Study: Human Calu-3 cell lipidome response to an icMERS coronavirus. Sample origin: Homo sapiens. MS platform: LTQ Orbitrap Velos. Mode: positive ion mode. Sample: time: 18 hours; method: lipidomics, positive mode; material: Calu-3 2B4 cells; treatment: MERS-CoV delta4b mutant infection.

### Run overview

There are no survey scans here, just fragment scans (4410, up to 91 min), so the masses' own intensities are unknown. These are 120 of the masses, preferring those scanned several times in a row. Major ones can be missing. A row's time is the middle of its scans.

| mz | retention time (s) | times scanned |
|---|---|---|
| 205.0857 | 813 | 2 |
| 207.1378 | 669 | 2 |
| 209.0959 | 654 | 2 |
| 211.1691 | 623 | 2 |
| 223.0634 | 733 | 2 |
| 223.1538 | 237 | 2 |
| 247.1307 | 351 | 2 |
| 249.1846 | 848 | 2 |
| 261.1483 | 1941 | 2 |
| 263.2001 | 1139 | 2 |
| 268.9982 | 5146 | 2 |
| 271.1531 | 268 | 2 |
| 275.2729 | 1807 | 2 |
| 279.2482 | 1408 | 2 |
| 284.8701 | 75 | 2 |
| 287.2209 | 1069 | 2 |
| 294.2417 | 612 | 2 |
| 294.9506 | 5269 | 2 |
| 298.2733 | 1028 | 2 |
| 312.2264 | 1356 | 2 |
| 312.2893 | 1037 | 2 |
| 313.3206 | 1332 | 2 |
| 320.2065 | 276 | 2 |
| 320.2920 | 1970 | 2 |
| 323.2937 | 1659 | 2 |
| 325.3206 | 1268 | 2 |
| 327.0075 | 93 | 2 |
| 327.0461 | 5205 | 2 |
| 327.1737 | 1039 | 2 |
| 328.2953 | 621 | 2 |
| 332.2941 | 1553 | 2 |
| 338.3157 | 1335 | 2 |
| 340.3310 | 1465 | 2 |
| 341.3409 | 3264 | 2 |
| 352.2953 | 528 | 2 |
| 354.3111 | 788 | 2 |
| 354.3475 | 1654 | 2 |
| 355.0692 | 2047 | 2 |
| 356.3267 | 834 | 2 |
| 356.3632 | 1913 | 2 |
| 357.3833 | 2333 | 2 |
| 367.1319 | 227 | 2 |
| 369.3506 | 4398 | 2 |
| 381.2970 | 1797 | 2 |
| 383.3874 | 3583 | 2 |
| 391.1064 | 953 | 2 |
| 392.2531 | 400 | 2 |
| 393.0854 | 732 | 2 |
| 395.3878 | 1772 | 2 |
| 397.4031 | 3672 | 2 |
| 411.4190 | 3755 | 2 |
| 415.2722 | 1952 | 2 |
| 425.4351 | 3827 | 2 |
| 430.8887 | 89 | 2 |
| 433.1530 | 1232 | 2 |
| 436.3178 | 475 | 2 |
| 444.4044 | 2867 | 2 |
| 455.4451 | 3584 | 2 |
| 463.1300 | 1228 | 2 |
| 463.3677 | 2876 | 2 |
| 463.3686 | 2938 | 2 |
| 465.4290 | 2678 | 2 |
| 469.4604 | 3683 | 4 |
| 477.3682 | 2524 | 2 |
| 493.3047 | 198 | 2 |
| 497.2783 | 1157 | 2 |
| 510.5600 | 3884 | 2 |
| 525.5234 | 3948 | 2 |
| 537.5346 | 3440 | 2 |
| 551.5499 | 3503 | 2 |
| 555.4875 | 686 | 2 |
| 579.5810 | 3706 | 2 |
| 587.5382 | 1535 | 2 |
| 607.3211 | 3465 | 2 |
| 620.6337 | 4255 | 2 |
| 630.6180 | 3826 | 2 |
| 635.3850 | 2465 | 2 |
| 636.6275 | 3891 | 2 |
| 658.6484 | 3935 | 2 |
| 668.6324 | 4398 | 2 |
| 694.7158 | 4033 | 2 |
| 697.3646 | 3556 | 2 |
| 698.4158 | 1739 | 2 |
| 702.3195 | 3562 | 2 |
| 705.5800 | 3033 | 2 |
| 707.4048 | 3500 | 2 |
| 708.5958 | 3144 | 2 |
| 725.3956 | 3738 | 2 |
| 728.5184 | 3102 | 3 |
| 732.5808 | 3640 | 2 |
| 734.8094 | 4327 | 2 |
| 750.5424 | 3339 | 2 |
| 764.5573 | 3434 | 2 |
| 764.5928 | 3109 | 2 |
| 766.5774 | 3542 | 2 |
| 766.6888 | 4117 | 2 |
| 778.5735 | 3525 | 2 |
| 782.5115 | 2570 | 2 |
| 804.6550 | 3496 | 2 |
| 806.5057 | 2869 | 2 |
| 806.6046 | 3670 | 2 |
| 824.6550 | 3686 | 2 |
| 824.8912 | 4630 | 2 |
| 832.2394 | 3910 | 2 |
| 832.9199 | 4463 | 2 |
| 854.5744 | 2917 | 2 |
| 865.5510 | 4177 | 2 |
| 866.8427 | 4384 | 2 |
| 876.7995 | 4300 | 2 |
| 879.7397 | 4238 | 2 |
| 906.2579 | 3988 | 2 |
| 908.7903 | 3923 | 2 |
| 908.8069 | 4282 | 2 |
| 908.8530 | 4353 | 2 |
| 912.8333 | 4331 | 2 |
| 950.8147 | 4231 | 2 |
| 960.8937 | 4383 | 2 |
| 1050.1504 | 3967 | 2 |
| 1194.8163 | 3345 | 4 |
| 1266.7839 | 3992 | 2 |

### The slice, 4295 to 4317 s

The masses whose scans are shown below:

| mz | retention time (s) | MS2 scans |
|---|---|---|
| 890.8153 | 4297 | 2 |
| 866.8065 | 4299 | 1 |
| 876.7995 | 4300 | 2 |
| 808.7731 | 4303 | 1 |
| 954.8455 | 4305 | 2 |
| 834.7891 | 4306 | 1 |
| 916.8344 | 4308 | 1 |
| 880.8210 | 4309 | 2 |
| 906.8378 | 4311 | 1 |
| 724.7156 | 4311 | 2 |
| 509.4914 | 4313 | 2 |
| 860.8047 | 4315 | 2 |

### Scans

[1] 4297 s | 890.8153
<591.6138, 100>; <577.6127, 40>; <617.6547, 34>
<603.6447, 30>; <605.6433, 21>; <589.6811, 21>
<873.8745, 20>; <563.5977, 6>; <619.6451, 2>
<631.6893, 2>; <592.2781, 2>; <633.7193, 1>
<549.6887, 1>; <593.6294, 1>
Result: Best ion formula, uncertain: C56H108NO6+.

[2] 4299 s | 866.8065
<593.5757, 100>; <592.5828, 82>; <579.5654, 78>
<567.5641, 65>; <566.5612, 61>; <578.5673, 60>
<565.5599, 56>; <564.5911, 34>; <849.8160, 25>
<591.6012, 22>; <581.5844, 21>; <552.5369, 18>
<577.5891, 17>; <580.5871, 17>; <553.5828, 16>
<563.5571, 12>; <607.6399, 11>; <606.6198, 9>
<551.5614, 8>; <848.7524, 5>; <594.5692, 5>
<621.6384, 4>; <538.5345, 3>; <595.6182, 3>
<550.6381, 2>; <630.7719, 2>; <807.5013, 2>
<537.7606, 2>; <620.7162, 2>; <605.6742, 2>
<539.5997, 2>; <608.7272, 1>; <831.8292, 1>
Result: Best ion formula, uncertain: C54H106NO6+. What was isolated is the M+2 isotope of that ion.

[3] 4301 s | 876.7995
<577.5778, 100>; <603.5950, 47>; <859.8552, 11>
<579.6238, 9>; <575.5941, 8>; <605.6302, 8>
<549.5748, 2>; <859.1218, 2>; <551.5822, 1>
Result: Composition C55H106NO6+; not identified further. A better scan would help confirm this.

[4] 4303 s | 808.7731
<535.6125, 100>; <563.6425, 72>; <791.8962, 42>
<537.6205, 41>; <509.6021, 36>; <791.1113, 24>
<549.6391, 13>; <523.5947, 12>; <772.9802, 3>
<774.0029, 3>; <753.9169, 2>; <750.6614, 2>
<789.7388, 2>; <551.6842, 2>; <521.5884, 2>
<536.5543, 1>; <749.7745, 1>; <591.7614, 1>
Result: Best ion formula, uncertain: C51H102NO5+.

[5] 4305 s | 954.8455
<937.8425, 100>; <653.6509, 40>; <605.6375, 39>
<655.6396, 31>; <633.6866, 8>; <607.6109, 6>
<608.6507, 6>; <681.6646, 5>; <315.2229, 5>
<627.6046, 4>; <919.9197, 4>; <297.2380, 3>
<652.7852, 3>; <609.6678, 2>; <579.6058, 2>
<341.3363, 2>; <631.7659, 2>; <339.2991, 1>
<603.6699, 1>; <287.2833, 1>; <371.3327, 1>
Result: Best ion formula, uncertain: C61H112NO6+.
Fragment ions: 655.6396 C45H83O2+ | 937.8425 C61H111NO5+•

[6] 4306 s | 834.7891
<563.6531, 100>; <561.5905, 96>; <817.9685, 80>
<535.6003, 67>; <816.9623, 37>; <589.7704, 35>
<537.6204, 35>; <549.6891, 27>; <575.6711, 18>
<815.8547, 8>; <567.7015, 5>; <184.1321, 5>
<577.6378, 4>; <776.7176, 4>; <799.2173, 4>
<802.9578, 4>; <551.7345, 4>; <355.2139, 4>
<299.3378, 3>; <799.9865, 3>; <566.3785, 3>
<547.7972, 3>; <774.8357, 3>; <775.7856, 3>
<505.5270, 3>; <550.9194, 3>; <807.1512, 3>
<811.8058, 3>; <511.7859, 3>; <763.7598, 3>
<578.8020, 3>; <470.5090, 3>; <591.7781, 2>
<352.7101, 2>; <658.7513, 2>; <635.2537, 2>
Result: Composition C53H104NO5+; not identified further. A better scan would help confirm this.

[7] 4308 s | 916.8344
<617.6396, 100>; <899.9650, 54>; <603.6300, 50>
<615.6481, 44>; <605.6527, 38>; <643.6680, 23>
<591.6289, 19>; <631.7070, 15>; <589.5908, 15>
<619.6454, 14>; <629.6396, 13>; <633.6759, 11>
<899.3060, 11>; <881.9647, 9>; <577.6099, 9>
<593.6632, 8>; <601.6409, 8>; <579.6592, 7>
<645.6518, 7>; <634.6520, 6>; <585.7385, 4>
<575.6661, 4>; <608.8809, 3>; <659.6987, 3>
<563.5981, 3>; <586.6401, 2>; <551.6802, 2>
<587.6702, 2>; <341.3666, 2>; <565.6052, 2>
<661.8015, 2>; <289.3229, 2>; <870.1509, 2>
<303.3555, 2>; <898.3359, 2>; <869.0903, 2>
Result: Best ion formula, uncertain: C58H110NO6+. A better scan would help confirm this.

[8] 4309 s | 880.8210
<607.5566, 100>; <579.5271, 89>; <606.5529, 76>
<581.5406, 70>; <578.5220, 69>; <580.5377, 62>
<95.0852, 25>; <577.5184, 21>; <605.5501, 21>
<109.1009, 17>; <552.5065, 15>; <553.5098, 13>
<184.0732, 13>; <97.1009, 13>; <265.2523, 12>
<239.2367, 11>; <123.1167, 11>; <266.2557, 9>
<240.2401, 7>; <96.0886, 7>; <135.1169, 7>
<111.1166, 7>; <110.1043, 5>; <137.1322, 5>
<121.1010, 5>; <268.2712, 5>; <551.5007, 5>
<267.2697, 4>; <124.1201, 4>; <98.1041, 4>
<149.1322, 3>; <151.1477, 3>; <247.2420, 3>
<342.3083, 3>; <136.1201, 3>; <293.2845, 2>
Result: Best ion formula, uncertain: C55H108NO6+. What was isolated is the M+2 isotope of that ion.

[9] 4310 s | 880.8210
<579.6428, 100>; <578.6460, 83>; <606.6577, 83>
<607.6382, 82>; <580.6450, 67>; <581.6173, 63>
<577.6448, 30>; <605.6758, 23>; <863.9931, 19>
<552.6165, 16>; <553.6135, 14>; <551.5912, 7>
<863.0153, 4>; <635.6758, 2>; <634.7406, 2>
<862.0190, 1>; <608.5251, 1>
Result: Best ion formula, uncertain: C55H108NO6+. What was isolated is the M+2 isotope of that ion.

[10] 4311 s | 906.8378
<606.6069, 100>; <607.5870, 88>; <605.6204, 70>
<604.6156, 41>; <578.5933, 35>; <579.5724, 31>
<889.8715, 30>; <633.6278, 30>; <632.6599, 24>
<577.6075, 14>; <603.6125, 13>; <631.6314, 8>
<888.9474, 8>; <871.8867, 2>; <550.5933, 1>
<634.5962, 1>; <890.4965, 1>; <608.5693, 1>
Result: Best ion formula, uncertain: C57H110NO6+. What was isolated is the M+2 isotope of that ion.

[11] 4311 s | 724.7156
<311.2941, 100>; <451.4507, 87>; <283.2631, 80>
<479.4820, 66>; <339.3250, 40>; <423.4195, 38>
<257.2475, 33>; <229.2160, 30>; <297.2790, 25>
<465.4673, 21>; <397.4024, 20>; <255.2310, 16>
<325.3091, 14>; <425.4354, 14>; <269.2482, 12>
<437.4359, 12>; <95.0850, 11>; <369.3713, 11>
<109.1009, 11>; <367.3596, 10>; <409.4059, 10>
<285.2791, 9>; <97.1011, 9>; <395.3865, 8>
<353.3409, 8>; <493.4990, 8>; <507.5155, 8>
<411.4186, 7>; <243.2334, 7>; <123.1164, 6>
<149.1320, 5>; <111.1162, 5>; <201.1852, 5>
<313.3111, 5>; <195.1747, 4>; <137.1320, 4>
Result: Best ion formula, uncertain: C46H94NO4+.
Fragment ions: 95.0850 C7H11+ | 97.1011 C7H13+ | 109.1009 C8H13+ | 111.1162 C8H15+ | 123.1164 C9H15+ | 137.1320 C10H17+ | 149.1320 C11H17+ | 195.1747 C13H23O+ | 201.1852 C12H25O2+ | 229.2160 C14H29O2+ | 255.2310 C16H31O2+ | 257.2475 C16H33O2+ | 269.2482 C17H33O2+ | 283.2631 C18H35O2+ | 285.2791 C18H37O2+ | 297.2790 C19H37O2+ | 311.2941 C20H39O2+ | 313.3111 C20H41O2+ | 325.3091 C21H41O2+ | 339.3250 C22H43O2+ | 353.3409 C23H45O2+ | 369.3713 C24H49O2+ | 397.4024 C26H53O2+ | 411.4186 C27H55O2+ | 423.4195 C28H55O2+ | 425.4354 C28H57O2+ | 437.4359 C29H57O2+ | 451.4507 C30H59O2+ | 465.4673 C31H61O2+ | 479.4820 C32H63O2+ | 493.4990 C33H65O2+

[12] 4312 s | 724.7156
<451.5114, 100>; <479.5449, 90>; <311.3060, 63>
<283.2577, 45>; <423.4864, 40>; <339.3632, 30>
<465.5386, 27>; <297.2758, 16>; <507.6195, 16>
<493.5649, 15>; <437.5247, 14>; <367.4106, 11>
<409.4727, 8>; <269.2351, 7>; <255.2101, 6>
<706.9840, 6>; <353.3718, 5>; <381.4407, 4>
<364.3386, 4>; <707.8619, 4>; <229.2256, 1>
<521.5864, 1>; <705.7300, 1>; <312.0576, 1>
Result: Best ion formula, uncertain: C46H94NO4+.

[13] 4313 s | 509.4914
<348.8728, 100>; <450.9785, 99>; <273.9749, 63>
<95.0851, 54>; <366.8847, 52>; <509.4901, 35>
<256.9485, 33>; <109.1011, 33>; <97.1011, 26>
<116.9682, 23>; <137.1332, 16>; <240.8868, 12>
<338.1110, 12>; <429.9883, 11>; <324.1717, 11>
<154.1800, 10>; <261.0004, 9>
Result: Best ion formula, uncertain: C33H65O3+. A better scan would help confirm this.

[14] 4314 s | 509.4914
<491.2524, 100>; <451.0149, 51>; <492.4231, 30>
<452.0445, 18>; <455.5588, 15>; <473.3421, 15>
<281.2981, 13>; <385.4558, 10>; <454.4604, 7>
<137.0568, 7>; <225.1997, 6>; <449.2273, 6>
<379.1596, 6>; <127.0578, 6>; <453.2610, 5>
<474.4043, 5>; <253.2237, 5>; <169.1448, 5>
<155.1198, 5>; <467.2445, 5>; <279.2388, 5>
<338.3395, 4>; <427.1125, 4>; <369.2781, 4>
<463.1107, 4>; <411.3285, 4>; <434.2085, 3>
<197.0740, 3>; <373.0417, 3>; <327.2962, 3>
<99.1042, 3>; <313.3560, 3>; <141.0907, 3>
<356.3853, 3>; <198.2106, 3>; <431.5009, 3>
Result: Best ion formula, uncertain: C33H65O3+. A better scan would help confirm this. Much of the strong signal is not assigned to this ion.

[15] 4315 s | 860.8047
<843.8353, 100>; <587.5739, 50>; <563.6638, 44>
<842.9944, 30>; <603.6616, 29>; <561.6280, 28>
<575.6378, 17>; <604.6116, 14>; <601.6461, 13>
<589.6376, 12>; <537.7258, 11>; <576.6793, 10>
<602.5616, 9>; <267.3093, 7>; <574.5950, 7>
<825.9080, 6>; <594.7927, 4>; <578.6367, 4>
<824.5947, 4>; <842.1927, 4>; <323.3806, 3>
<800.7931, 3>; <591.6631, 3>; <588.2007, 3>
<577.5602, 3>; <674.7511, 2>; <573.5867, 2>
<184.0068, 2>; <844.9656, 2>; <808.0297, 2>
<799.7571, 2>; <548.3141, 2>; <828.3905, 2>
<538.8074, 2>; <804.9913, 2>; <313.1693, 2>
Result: Best ion formula, uncertain: C55H106NO5+. A better scan would help confirm this.

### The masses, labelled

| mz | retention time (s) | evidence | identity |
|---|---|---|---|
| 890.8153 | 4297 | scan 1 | tentatively C56H108NO6+ |
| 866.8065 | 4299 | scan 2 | perhaps an isotope peak of C54H106NO6+ |
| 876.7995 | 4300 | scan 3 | probably C55H106NO6+ |
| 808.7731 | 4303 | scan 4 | tentatively C51H102NO5+ |
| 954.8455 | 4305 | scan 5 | tentatively C61H112NO6+ |
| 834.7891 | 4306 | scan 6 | probably C53H104NO5+ |
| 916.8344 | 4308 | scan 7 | tentatively C58H110NO6+ |
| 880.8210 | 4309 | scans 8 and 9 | perhaps an isotope peak of C55H108NO6+ |
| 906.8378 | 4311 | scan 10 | perhaps an isotope peak of C57H110NO6+ |
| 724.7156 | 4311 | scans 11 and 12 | tentatively C46H94NO4+ |
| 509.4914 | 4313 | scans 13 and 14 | tentatively C33H65O3+ |
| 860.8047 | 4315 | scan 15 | tentatively C55H106NO5+ |